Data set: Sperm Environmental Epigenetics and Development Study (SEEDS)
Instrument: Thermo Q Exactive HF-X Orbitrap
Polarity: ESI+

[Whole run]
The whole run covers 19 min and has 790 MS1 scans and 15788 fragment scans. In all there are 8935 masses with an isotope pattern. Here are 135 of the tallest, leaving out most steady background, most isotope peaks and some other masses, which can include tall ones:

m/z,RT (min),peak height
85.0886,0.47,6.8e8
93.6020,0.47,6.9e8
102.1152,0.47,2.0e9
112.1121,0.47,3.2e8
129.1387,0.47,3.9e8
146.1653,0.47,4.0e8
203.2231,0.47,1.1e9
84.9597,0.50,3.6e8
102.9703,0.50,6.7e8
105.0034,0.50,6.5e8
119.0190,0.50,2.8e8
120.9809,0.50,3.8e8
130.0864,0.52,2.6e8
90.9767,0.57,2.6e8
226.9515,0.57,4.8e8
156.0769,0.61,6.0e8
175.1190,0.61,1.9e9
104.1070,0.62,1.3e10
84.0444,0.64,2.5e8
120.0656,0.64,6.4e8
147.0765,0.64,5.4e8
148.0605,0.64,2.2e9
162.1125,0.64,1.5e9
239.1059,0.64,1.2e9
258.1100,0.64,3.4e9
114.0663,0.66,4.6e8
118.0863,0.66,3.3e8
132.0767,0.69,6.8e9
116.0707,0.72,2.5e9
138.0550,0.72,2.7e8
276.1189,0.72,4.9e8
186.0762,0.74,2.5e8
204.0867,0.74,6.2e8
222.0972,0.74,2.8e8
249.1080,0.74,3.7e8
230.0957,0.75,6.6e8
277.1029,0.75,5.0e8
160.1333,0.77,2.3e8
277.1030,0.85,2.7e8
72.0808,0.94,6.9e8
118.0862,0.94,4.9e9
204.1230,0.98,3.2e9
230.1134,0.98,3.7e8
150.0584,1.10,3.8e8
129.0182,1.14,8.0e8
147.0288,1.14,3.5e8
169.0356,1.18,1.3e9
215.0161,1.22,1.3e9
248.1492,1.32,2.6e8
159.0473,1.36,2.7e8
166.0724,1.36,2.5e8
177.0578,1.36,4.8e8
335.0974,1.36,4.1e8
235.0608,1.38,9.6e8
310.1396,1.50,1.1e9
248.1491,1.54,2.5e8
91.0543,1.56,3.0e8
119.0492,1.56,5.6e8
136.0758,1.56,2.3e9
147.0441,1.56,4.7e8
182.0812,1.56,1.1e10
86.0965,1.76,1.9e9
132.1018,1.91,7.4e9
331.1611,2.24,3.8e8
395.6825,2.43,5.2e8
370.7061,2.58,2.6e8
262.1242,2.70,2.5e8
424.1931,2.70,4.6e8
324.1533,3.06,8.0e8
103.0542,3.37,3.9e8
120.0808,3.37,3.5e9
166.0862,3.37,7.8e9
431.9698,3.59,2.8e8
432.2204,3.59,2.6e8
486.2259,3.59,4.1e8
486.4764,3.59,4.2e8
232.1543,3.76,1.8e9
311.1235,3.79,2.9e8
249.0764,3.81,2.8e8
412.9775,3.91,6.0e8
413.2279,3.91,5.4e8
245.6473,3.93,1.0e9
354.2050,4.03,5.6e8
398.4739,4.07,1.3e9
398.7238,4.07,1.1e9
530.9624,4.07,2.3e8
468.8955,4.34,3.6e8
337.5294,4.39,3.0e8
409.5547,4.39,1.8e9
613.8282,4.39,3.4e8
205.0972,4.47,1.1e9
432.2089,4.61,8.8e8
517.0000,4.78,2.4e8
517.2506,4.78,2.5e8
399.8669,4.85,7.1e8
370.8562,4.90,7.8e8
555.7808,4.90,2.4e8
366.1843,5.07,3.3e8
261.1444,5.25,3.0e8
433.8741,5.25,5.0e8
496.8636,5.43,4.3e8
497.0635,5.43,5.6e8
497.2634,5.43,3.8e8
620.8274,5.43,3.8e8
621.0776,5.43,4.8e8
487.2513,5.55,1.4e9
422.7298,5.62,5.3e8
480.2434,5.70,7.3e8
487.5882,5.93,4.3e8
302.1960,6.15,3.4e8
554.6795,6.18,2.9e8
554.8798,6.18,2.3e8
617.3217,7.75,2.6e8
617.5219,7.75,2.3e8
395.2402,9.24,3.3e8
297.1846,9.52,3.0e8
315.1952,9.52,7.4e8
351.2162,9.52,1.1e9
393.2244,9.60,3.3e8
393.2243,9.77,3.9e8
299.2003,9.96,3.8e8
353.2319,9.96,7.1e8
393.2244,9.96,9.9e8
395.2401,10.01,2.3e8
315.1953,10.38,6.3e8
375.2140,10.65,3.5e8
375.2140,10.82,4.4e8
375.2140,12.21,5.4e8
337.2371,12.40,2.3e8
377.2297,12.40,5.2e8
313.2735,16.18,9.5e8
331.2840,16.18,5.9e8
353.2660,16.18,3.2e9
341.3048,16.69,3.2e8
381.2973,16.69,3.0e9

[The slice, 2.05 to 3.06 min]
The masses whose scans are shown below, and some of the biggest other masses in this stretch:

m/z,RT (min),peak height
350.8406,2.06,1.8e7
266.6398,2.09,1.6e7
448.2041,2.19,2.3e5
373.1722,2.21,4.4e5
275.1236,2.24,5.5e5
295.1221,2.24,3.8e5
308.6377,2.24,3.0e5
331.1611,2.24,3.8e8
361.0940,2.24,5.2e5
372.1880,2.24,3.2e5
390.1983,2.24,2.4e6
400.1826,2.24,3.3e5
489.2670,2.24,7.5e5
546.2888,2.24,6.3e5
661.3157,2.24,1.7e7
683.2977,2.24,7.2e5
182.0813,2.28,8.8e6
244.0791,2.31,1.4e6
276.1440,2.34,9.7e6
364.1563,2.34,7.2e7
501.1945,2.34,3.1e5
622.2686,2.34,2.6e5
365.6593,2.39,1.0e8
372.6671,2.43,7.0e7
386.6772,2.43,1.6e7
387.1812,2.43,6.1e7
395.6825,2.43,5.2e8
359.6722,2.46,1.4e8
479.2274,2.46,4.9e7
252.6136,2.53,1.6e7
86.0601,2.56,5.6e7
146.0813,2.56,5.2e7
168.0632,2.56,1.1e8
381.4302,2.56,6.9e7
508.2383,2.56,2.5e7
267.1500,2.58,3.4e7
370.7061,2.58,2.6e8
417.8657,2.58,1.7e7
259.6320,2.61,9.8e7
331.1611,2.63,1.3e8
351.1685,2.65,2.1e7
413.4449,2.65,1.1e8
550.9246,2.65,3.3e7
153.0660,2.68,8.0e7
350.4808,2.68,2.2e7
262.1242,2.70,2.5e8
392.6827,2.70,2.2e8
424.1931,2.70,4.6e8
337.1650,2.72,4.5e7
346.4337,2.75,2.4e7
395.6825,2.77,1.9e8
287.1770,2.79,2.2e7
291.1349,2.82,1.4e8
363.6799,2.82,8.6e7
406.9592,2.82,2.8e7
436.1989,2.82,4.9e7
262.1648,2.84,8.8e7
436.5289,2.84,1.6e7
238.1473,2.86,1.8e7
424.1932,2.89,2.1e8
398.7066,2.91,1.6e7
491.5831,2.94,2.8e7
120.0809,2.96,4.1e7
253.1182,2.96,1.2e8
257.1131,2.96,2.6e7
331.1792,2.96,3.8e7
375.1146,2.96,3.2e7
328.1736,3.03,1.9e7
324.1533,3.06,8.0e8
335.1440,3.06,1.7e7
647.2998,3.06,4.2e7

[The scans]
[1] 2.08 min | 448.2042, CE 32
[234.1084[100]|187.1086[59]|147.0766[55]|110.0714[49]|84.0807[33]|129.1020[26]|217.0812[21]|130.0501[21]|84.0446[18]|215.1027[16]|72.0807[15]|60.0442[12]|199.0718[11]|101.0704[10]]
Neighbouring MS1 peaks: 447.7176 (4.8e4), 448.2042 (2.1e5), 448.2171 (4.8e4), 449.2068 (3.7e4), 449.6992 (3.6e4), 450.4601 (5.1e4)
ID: Likely formula C17H29N5O9 ([M+H]+, ion C17H30N5O9+). Likely class: Polypeptides.
Peak assignments:
234.1084: C8H16N3O5+
217.0812: C8H13N2O5+
215.1027: C9H15N2O4+
199.0718: C8H11N2O4+
187.1086: C8H15N2O3+
147.0766: C5H11N2O3+
130.0501: C5H8NO3+
129.1020: C6H13N2O+
110.0714: C5H8N3+
101.0704: C4H9N2O+
84.0807: C5H10N+
84.0446: C4H6NO+
72.0807: C4H10N+
60.0442: C2H6NO+
Structure candidates for C17H29N5O9 [M+H]+, most likely first:
CC(C)C(NC(=O)C(N)CC(=O)O)C(=O)NC(CO)C(=O)NC(CCC(N)=O)C(=O)O (in silico): 0.15
something else: 0.85

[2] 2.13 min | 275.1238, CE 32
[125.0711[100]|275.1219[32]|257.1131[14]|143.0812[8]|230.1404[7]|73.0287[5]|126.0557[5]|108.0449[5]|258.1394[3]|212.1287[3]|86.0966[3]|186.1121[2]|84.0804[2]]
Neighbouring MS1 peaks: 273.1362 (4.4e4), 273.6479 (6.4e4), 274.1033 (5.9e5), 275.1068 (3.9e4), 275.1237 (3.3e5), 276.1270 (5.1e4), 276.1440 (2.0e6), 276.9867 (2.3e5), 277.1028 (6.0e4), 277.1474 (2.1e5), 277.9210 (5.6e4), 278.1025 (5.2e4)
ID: Likely formula C11H18N2O6 ([M+H]+, ion C11H19N2O6+).
Peak assignments:
275.1219: precursor
257.1131: C11H17N2O5+ loss of H2O
143.0812: C6H11N2O2+ loss of C5H8O4
126.0557: C6H8NO2+ loss of C5H11NO4
125.0711: C6H9N2O+ loss of C5H10O5
108.0449: C6H6NO+ loss of C5H13NO5
73.0287: C3H5O2+

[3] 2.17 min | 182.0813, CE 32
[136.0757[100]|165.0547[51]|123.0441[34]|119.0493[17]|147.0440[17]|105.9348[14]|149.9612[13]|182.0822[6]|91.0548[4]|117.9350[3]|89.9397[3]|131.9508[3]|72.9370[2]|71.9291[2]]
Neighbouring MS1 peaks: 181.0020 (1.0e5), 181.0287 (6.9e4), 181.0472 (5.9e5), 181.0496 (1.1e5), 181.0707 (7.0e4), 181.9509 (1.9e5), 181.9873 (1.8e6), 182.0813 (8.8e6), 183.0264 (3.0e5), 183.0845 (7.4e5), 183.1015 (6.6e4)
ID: Tyrosine, C9H11NO3, [M+H]+, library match (level 2). SMILES NC(Cc1ccc(O)cc1)C(=O)O. (Organic acids and derivatives > Carboxylic acids and derivatives).
Peak assignments:
182.0822: precursor
165.0547: C9H9O3+ loss of NH3
147.0440: C9H7O2+ loss of H2O + NH3
136.0757: C8H10NO+ loss of CH2O2
123.0441: C7H7O2+ loss of C2H5NO
119.0493: C8H7O+ loss of CH5NO2
91.0548: C7H7+ loss of C2H5NO3

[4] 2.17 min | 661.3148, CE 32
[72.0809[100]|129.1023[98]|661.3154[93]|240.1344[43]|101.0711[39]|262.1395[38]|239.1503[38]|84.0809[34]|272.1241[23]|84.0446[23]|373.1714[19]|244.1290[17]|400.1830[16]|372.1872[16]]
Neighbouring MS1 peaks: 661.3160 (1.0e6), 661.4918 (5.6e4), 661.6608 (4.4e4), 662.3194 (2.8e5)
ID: Likely formula C26H44N8O12 ([M+H]+, ion C26H45N8O12+). Likely class: Carboxylic acids and derivatives.
Peak assignments:
661.3154: precursor
272.1241: C11H18N3O5+
262.1395: C10H20N3O5+
244.1290: C10H18N3O4+
240.1344: C11H18N3O3+
239.1503: C11H19N4O2+
129.1023: C6H13N2O+
101.0711: C4H9N2O+
84.0809: C5H10N+
84.0446: C4H6NO+
72.0809: C4H10N+
Structure candidates for C26H44N8O12 [M+H]+, most likely first:
CC(C)C(NC(=O)CNC(=O)C(N)CC(=O)O)C(=O)NC(CCC(N)=O)C(=O)NC(CCCCN)C(=O)NC(CC(=O)O)C(=O)O (in silico): 0.11
something else: 0.89

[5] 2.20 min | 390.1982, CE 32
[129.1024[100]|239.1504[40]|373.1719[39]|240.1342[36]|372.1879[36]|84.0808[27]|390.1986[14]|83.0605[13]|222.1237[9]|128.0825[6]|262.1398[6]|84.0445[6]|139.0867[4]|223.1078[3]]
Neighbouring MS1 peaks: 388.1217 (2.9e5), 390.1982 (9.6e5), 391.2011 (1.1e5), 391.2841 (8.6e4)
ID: Likely formula C15H27N5O7 ([M+H]+, ion C15H28N5O7+). Likely class: Polypeptides.
Peak assignments:
390.1986: precursor
373.1719: C15H25N4O7+ loss of NH3
372.1879: C15H26N5O6+ loss of H2O
262.1398: C10H20N3O5+ loss of C5H8N2O2
240.1342: C11H18N3O3+ loss of C4H10N2O4
239.1504: C11H19N4O2+ loss of C4H9NO5
222.1237: C11H16N3O2+ loss of C4H12N2O5
129.1024: C6H13N2O+
128.0825: C5H10N3O+
84.0808: C5H10N+
84.0445: C4H6NO+
83.0605: C4H7N2+
Structure candidates for C15H27N5O7 [M+H]+, most likely first:
Gln-Lys-Asp, NCCCCC(NC(=O)C(N)CCC(N)=O)C(=O)NC(CC(=O)O)C(=O)O: 0.48
something else: 0.52

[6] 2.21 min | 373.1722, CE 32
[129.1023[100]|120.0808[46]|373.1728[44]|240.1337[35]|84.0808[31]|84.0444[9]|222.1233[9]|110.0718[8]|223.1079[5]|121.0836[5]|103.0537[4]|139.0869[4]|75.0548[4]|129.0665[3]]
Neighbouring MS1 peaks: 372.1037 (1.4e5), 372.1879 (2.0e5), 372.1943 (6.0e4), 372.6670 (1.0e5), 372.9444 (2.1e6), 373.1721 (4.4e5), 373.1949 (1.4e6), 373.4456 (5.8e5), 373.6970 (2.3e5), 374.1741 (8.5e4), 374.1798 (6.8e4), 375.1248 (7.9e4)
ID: Composition C15H25N4O7+; not identified further.
Peak assignments:
373.1728: precursor
240.1337: C11H18N3O3+ loss of C4H7NO4
223.1079: C11H15N2O3+ loss of C4H10N2O4
222.1233: C11H16N3O2+ loss of C4H9NO5
129.1023: C6H13N2O+
120.0808: C8H10N+
110.0718: C5H8N3+
84.0808: C5H10N+
84.0444: C4H6NO+
Structure candidates, most likely first:
Glu-Lys-Asp, NCCCCC(NC(=O)C(N)CCC(=O)O)C(=O)NC(CC(=O)O)C(=O)O as [M+H-H2O]+: 0.18
NCCCCC(NC(=O)C1CCC(=O)N1)C(=O)NC(CC(=O)O)C(=O)O as [M+H]+ (in silico): 0.05
something else: 0.77

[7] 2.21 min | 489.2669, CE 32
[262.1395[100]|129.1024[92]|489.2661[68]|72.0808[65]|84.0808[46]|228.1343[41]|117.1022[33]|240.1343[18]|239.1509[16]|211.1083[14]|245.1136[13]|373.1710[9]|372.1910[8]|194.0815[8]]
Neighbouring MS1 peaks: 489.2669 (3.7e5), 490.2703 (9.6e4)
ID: Likely formula C20H36N6O8 ([M+H]+, ion C20H37N6O8+). Likely class: Carboxylic acids and derivatives.
Peak assignments:
489.2661: precursor
373.1710: C15H25N4O7+ loss of C5H12N2O
262.1395: C10H20N3O5+
245.1136: C10H17N2O5+
240.1343: C11H18N3O3+
239.1509: C11H19N4O2+
228.1343: C10H18N3O3+
211.1083: C10H15N2O3+
194.0815: C10H12NO3+
129.1024: C6H13N2O+
117.1022: C5H13N2O+
84.0808: C5H10N+
72.0808: C4H10N+
Structure candidates for C20H36N6O8 [M+H]+, most likely first:
CC(C)C(N)C(=O)NC(CCC(N)=O)C(=O)NC(CCCCN)C(=O)NC(CC(=O)O)C(=O)O (in silico): 0.17
something else: 0.83

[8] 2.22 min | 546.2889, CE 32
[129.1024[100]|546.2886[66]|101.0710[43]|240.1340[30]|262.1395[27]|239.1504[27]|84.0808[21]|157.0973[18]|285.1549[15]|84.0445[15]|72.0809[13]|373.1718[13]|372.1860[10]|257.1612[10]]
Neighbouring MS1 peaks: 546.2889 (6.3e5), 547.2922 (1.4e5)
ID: Likely formula C22H39N7O9 ([M+H]+, ion C22H40N7O9+). Likely class: Carboxylic acids and derivatives.
Peak assignments:
546.2886: precursor
373.1718: C15H25N4O7+ loss of C7H15N3O2
285.1549: C11H25O8+
262.1395: C10H20N3O5+
257.1612: C11H21N4O3+
240.1340: C11H18N3O3+
239.1504: C11H19N4O2+
157.0973: C7H13N2O2+
129.1024: C6H13N2O+
101.0710: C4H9N2O+
84.0808: C5H10N+
84.0445: C4H6NO+
72.0809: C4H10N+
Structure candidates for C22H39N7O9 [M+H]+, most likely first:
CC(C)C(NC(=O)CN)C(=O)NC(CCC(N)=O)C(=O)NC(CCCCN)C(=O)NC(CC(=O)O)C(=O)O (in silico): 0.12
something else: 0.88

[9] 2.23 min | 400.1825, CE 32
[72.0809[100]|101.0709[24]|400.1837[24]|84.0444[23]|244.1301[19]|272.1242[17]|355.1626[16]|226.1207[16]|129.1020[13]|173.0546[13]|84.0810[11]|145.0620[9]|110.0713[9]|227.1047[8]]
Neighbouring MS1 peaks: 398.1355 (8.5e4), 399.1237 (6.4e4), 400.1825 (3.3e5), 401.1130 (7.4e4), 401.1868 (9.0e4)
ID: Elutes with scan 4, which has this ion among its fragments, so it may be a piece broken off in the ion source. Going by this scan only: Likely formula C16H25N5O7 ([M+H]+, ion C16H26N5O7+). Likely class: Carboxylic acids and derivatives.
Peak assignments:
400.1837: precursor
355.1626: C15H23N4O6+ loss of CH3NO
272.1242: C11H18N3O5+ loss of C5H8N2O2
244.1301: C10H18N3O4+ loss of C6H8N2O3
129.1020: C6H13N2O+
110.0713: C5H8N3+
101.0709: C4H9N2O+
84.0810: C5H10N+
84.0444: C4H6NO+
72.0809: C4H10N+
Structure candidates for C16H25N5O7 [M+H]+, most likely first:
CC(C)C1NC(=O)CNC(=O)C(CC(=O)O)NC(=O)C(CCC(N)=O)NC1=O (in silico): 0.11
something else: 0.89

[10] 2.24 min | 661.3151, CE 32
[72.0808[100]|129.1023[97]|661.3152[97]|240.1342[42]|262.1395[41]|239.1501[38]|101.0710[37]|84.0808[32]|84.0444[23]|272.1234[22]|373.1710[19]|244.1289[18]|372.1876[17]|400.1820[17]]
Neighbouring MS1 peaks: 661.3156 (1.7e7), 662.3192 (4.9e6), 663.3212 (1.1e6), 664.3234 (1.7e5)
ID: Likely formula C26H44N8O12 ([M+H]+, ion C26H45N8O12+). Likely class: Carboxylic acids and derivatives.
Peak assignments:
661.3152: precursor
272.1234: C11H18N3O5+
262.1395: C10H20N3O5+
244.1289: C10H18N3O4+
240.1342: C11H18N3O3+
129.1023: C6H13N2O+
101.0710: C4H9N2O+
84.0808: C5H10N+
84.0444: C4H6NO+
72.0808: C4H10N+
Structure candidates for C26H44N8O12 [M+H]+, most likely first:
CC(C)C(NC(=O)CNC(=O)C(N)CC(=O)O)C(=O)NC(CCC(N)=O)C(=O)NC(CCCCN)C(=O)NC(CC(=O)O)C(=O)O (in silico): 0.11
something else: 0.89

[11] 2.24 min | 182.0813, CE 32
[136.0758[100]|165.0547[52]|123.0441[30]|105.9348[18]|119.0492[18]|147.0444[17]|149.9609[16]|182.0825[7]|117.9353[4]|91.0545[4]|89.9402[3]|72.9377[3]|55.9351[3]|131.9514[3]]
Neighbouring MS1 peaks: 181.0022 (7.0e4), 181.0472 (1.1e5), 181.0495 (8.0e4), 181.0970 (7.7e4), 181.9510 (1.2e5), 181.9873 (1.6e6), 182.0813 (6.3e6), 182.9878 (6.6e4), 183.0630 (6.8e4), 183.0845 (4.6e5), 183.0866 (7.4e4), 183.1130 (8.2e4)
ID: Tyrosine, C9H11NO3, [M+H]+, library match (level 2). SMILES NC(Cc1ccc(O)cc1)C(=O)O. Belongs to Organic acids and derivatives > Carboxylic acids and derivatives.
Peak assignments:
182.0825: precursor
165.0547: C9H9O3+ loss of NH3
147.0444: C9H7O2+ loss of H2O + NH3
136.0758: C8H10NO+ loss of CH2O2
123.0441: C7H7O2+ loss of C2H5NO
119.0492: C8H7O+ loss of CH5NO2
91.0545: C7H7+ loss of C2H5NO3

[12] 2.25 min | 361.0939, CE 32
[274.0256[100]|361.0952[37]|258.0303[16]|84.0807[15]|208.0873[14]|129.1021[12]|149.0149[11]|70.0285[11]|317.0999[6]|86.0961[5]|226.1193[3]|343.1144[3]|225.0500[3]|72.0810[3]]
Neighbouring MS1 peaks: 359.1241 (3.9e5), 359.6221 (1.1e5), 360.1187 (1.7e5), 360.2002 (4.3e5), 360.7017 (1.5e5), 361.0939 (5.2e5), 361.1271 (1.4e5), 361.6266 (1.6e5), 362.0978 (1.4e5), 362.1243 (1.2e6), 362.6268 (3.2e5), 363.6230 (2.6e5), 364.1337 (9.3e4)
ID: Ion formula probably C14H18N4NaO4S+. Another ion of the same compound would help confirm this.
Peak assignments:
361.0952: precursor
274.0256: C10H9N3NaO3S+ loss of C4H9NO
258.0303: C10H9N3NaO2S+ loss of C4H9NO2
149.0149: C5H6N2NaS+
129.1021: C6H13N2O+
86.0961: C5H12N+
84.0807: C5H10N+
70.0285: C3H4NO+

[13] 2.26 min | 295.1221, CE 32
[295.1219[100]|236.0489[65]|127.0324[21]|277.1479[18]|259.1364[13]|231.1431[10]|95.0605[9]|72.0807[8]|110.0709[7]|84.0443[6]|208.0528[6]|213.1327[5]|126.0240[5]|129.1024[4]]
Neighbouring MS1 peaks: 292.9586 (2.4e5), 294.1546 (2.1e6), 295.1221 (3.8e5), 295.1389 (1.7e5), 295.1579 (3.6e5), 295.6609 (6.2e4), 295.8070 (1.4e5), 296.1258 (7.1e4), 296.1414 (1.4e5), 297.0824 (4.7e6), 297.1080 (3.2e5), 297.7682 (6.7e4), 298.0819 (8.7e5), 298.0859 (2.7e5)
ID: Mass differences fit C3H9N to 236.0489. Low-mass fragments fit 129.1024 C6H13N2O+, 110.0709 C5H8N3+, 95.0605 C5H7N2+, 84.0443 C4H6NO+, 72.0807 C4H10N+. Formula candidates: C13H19N4O2S+, score 0.08. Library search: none. The spectrum may be mixed.

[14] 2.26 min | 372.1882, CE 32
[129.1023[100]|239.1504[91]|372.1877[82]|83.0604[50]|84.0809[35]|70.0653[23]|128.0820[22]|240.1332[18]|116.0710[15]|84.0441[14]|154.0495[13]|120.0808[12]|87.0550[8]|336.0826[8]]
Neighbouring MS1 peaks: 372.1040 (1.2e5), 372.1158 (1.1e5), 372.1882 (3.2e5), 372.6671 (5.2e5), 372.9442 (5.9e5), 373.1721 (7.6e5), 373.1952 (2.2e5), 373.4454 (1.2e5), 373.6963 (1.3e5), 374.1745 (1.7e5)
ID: Appears at about the same time as scan 4, which has this ion among its fragments, so it may be a piece formed before the scan. Without that clue: Low-mass fragments fit 129.1023 C6H13N2O+, 128.0820 C5H10N3O+, 120.0808 C8H10N+, 116.0710 C5H10NO2+, 87.0550 C3H7N2O+, 84.0809 C5H10N+, 84.0441 C4H6NO+, 83.0604 C4H7N2+, 70.0653 C4H8N+. Commonly read as 84.0809 (lysine or pipecolate immonium), 70.0653 (proline immonium), though other structures fit. No confident formula. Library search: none. The spectrum may be mixed.

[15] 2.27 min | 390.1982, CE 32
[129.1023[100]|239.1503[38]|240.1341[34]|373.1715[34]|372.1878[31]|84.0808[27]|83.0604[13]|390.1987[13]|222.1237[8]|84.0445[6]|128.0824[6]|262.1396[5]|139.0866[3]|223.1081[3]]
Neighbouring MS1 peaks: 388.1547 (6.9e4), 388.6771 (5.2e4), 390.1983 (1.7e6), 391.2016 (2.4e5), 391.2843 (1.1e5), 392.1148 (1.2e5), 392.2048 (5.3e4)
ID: Likely formula C15H27N5O7 ([M+H]+, ion C15H28N5O7+). Likely class: Polypeptides.
Peak assignments:
390.1987: precursor
373.1715: C15H25N4O7+ loss of NH3
372.1878: C15H26N5O6+ loss of H2O
262.1396: C10H20N3O5+ loss of C5H8N2O2
240.1341: C11H18N3O3+ loss of C4H10N2O4
239.1503: C11H19N4O2+ loss of C4H9NO5
222.1237: C11H16N3O2+ loss of C4H12N2O5
129.1023: C6H13N2O+
128.0824: C5H10N3O+
84.0808: C5H10N+
84.0445: C4H6NO+
83.0604: C4H7N2+
Structure candidates for C15H27N5O7 [M+H]+, most likely first:
Gln-Lys-Asp, NCCCCC(NC(=O)C(N)CCC(N)=O)C(=O)NC(CC(=O)O)C(=O)O: 0.48
something else: 0.52

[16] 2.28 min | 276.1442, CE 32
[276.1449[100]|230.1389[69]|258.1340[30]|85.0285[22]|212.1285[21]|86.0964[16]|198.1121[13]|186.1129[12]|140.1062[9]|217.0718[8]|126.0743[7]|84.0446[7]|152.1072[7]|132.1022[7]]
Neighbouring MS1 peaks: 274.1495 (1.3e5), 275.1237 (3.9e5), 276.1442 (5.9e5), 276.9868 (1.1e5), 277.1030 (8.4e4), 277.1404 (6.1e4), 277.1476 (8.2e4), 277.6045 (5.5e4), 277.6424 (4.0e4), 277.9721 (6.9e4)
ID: Composition C12H22NO6+; not identified further. Likely class: Carboxylic acids and derivatives.
Peak assignments:
276.1449: precursor
258.1340: C12H20NO5+ loss of H2O
230.1389: C11H20NO4+ loss of CH2O2
217.0718: C9H13O6+ loss of C3H9N
212.1285: C11H18NO3+ loss of CH2O2 + H2O
198.1121: C10H16NO3+ loss of C2H6O3
186.1129: C9H16NO3+ loss of C3H6O3
152.1072: C9H14NO+ loss of C3H8O5
140.1062: C8H14NO+ loss of C4H8O5
132.1022: C6H14NO2+ loss of C6H8O4
86.0964: C5H12N+ loss of C7H10O6
85.0285: C4H5O2+ loss of C8H17NO4
84.0446: C4H6NO+ loss of C8H16O5

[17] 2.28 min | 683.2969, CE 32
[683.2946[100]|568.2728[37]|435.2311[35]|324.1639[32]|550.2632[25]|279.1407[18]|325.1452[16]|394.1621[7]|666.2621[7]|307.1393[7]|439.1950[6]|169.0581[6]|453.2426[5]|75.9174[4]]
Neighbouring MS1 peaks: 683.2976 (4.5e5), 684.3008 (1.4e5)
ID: Elutes with scan 4, and together they fit one molecule, C26H44N8O12, as [M+H]+ there and [M+Na]+ here. The ion is then C26H44N8NaO12+.
Peak assignments:
683.2946: precursor
568.2728: C24H38N7O9+ loss of C2H6NNaO3
550.2632: C24H36N7O8+
279.1407: C8H19N6O5+

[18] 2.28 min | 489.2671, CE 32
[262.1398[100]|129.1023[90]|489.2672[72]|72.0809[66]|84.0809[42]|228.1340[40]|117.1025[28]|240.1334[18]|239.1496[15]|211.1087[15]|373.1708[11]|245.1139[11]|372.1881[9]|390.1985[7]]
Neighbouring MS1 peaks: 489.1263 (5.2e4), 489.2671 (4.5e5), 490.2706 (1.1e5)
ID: Likely formula C20H36N6O8 ([M+H]+, ion C20H37N6O8+). Likely class: Carboxylic acids and derivatives.
Peak assignments:
489.2672: precursor
390.1985: C15H28N5O7+ loss of C5H9NO
373.1708: C15H25N4O7+ loss of C5H12N2O
372.1881: C15H26N5O6+ loss of C5H11NO2
262.1398: C10H20N3O5+
240.1334: C9H16N6O2+•
228.1340: C10H18N3O3+
211.1087: C10H15N2O3+
129.1023: C6H13N2O+
117.1025: C5H13N2O+
84.0809: C5H10N+
72.0809: C4H10N+
Structure candidates for C20H36N6O8 [M+H]+, most likely first:
CC(C)C(N)C(=O)NC(CCC(N)=O)C(=O)NC(CCCCN)C(=O)NC(CC(=O)O)C(=O)O (in silico): 0.17
something else: 0.83

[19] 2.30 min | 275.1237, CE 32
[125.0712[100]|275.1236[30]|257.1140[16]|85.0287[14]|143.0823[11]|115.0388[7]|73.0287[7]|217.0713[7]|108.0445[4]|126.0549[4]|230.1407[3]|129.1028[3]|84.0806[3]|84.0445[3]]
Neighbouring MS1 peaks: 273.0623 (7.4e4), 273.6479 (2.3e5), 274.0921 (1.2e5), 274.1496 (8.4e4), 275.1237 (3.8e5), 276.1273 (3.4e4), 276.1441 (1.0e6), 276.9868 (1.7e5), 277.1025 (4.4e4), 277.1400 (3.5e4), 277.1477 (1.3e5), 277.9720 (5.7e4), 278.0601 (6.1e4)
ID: Likely formula C11H18N2O6 ([M+H]+, ion C11H19N2O6+).
Peak assignments:
275.1236: precursor
257.1140: C11H17N2O5+ loss of H2O
217.0713: C9H13O6+ loss of C2H6N2
143.0823: C6H11N2O2+ loss of C5H8O4
125.0712: C6H9N2O+ loss of C5H10O5
115.0388: C5H7O3+ loss of C6H12N2O3
108.0445: C6H6NO+ loss of C5H13NO5
85.0287: C4H5O2+ loss of C7H14N2O4
73.0287: C3H5O2+

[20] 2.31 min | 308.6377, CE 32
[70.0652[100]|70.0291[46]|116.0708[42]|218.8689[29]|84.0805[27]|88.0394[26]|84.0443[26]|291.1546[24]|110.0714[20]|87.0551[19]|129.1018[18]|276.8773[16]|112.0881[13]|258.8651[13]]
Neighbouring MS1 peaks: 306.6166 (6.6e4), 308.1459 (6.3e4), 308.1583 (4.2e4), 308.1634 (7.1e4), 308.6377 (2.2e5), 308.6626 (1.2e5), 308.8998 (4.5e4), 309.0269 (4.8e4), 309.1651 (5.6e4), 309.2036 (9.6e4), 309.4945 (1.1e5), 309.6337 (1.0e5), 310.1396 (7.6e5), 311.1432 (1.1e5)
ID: Low-mass fragments fit 88.0394 C3H6NO2+, 87.0551 C3H7N2O+, 84.0805 C5H10N+, 84.0443 C4H6NO+, 70.0652 C4H8N+, 70.0291 C3H4NO+. Commonly read as 84.0805 (lysine or pipecolate immonium), 84.0443 (glutamate or glutamine fragment), 70.0652 (proline immonium), though other structures fit. No confident formula. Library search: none. The spectrum may be mixed.

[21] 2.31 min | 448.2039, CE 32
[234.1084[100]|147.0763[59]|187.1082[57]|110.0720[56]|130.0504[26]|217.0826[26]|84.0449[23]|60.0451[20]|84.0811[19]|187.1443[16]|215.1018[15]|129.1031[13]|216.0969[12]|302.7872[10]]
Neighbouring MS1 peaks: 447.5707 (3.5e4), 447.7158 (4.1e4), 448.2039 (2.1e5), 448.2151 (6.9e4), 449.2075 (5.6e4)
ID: Likely formula C17H29N5O9 ([M+H]+, ion C17H30N5O9+). Likely class: Polypeptides.
Peak assignments:
234.1084: C8H16N3O5+
217.0826: C8H13N2O5+
187.1443: C9H19N2O2+
187.1082: C8H15N2O3+
147.0763: C5H11N2O3+
130.0504: C5H8NO3+
129.1031: C6H13N2O+
110.0720: C5H8N3+
84.0811: C5H10N+
84.0449: C4H6NO+
60.0451: C2H6NO+
Structure candidates for C17H29N5O9 [M+H]+, most likely first:
CC(C)C(NC(=O)C(N)CC(=O)O)C(=O)NC(CO)C(=O)NC(CCC(N)=O)C(=O)O (in silico): 0.15
something else: 0.85

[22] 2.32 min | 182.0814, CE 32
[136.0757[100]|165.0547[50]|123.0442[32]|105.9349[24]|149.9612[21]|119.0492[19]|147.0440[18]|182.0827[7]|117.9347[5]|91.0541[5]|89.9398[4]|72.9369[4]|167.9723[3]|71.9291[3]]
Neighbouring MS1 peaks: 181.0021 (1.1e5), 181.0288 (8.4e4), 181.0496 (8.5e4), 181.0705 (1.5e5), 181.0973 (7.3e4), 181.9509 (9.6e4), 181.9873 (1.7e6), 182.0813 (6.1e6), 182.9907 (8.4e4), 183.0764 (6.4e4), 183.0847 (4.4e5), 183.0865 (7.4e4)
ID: Tyrosine, NC(Cc1ccc(O)cc1)C(=O)O; C9H11NO3, [M+H]+. No standard was run. Likely class: Carboxylic acids and derivatives.
Peak assignments:
182.0827: precursor
165.0547: C9H9O3+ loss of NH3
147.0440: C9H7O2+ loss of H2O + NH3
136.0757: C8H10NO+ tyrosine immonium
123.0442: C7H7O2+ loss of C2H5NO
119.0492: C8H7O+ loss of CH5NO2
91.0541: C7H7+ benzyl/tropylium
Structure candidates for C9H11NO3 [M+H]+, most likely first:
Tyrosine, NC(Cc1ccc(O)cc1)C(=O)O: 1.00
something else: 0.00

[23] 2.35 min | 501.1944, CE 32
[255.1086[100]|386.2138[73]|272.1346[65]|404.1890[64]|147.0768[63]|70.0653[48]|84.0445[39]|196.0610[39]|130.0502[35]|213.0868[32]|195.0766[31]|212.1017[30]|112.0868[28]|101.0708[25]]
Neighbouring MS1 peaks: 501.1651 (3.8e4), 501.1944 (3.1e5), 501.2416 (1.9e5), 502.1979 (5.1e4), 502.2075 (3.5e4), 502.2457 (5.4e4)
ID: Low-mass fragments fit 147.0768 C5H11N2O3+, 130.0502 C5H8NO3+, 112.0868 C5H10N3+, 101.0708 C4H9N2O+, 84.0445 C4H6NO+, 70.0653 C4H8N+. Commonly read as 84.0445 (glutamate or glutamine fragment), 70.0653 (proline immonium), though other structures fit. No confident formula. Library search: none.

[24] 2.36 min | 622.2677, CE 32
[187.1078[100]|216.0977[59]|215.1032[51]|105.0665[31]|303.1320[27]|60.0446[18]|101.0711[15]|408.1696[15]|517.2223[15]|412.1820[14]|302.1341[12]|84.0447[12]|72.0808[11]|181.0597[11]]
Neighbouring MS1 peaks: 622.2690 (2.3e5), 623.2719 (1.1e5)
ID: Low-mass fragments fit 105.0665 C3H9N2O2+, 101.0711 C4H9N2O+, 84.0447 C4H6NO+, 72.0808 C4H10N+, 60.0446 C2H6NO+. No confident formula. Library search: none.

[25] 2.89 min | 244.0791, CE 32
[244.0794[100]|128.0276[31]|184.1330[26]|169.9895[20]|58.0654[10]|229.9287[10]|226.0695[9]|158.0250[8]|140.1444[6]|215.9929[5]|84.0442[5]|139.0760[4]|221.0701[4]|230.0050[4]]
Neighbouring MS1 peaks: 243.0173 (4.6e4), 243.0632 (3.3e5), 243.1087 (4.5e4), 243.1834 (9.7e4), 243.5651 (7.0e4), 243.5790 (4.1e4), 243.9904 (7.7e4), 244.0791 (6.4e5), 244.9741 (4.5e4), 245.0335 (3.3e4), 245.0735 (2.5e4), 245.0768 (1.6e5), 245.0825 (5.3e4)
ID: Composition C8H15NNaO6+; not identified further. A better scan would help confirm this.

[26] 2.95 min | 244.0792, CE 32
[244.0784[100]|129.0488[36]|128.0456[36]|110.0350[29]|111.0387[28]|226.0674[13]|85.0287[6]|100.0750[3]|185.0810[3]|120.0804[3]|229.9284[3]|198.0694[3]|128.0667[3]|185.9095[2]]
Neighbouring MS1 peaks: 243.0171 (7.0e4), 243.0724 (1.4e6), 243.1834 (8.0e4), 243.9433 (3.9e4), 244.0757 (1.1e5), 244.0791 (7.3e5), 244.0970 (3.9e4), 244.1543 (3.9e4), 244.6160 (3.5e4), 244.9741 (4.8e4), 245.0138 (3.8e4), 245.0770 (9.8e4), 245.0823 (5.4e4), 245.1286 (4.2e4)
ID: Composition C8H15NNaO6+; not identified further. A better scan would help confirm this.

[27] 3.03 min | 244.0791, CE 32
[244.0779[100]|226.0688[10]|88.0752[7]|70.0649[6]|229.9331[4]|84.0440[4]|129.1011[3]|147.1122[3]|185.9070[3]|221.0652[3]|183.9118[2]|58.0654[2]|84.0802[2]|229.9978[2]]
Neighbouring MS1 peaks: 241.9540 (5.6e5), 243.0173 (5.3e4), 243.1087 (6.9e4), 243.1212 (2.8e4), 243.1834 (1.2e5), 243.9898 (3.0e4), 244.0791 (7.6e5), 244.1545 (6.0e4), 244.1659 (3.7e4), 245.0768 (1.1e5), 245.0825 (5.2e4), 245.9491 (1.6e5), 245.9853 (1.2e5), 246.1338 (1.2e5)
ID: Likely formula C8H15NO6 ([M+Na]+, ion C8H15NNaO6+). Likely class: Organooxygen compounds.
Peak assignments:
244.0779: precursor
226.0688: C8H13NNaO5+ loss of H2O
88.0752: C4H10NO+ loss of C4H5NaO5
84.0802: C5H10N+ loss of C3H5NaO6
84.0440: C4H6NO+ loss of C4H9NaO5
70.0649: C4H8N+ loss of C4H7NaO6
58.0654: C3H8N+ loss of C5H7NaO6
Structure candidates for C8H15NO6 [M+Na]+, most likely first:
N-acetylglucosamine, CC(=O)NC1C(O)OC(CO)C(O)C1O: 0.10
something else: 0.90

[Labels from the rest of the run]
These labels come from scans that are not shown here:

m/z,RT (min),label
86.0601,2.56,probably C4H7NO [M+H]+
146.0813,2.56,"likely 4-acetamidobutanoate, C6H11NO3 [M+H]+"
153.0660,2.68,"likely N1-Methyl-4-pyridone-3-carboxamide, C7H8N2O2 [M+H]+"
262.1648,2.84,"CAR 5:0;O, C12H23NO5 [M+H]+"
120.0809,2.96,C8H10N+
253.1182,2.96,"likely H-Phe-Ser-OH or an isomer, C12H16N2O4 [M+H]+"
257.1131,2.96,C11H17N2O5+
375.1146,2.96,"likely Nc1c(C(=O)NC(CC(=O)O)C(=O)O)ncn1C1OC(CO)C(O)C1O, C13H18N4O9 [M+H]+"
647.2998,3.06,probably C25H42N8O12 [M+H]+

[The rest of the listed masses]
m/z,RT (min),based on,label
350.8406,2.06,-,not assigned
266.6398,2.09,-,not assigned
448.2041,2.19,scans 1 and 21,probably C17H29N5O9 [M+H]+
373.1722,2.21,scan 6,C15H25N4O7+
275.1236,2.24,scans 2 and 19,probably C11H18N2O6 [M+H]+
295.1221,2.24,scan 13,not assigned
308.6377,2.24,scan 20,not assigned
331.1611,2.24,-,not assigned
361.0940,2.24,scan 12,tentatively C14H18N4NaO4S+
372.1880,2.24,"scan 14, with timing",probably an in-source fragment of the molecule that gives 661.3157 (C26H44N8O12)
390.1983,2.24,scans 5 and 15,probably C15H27N5O7 [M+H]+
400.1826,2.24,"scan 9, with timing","C16H26N5O7+, probably an in-source fragment of the molecule that gives 661.3157 (C26H44N8O12)"
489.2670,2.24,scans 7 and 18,probably C20H36N6O8 [M+H]+
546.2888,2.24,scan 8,probably C22H39N7O9 [M+H]+
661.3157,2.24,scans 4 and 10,probably C26H44N8O12 [M+H]+
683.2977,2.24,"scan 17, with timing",probably [M+Na]+ of the molecule that gives 661.3157 (C26H44N8O12)
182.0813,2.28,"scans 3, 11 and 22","putatively Tyrosine, C9H11NO3 [M+H]+"
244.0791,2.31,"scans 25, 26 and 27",probably C8H15NO6 [M+Na]+
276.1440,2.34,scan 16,C12H22NO6+
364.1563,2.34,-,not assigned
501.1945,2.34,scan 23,not assigned
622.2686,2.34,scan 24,not assigned
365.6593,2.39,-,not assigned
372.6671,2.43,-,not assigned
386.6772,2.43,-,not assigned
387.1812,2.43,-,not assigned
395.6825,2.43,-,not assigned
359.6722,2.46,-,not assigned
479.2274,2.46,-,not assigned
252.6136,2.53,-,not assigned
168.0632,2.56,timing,probably [M+Na]+ of the molecule that gives 146.0813 (likely 4-acetamidobutanoate)
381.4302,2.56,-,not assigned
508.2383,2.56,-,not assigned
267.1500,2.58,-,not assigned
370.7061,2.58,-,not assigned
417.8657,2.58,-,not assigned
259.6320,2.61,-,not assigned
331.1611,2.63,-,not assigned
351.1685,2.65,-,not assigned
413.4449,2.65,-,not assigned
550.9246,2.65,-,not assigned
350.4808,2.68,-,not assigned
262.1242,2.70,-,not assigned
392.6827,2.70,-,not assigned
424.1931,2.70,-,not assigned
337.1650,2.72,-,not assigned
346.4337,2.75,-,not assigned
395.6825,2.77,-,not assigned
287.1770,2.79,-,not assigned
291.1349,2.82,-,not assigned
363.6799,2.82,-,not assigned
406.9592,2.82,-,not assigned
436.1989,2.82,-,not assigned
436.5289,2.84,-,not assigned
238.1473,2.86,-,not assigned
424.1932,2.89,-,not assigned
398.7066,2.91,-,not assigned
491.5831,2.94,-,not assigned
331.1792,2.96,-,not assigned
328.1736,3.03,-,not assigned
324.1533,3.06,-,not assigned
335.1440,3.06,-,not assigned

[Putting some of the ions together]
- At 2.24 min, 4 masses probably come from one molecule, C26H44N8O12: 661.3157 [M+H]+, 683.2977 [M+Na]+, 372.1880 fragment and 400.1826 fragment.
- At 2.56 min, 2 masses probably come from one molecule, likely 4-acetamidobutanoate (C6H11NO3): 146.0813 [M+H]+ and 168.0632 [M+Na]+.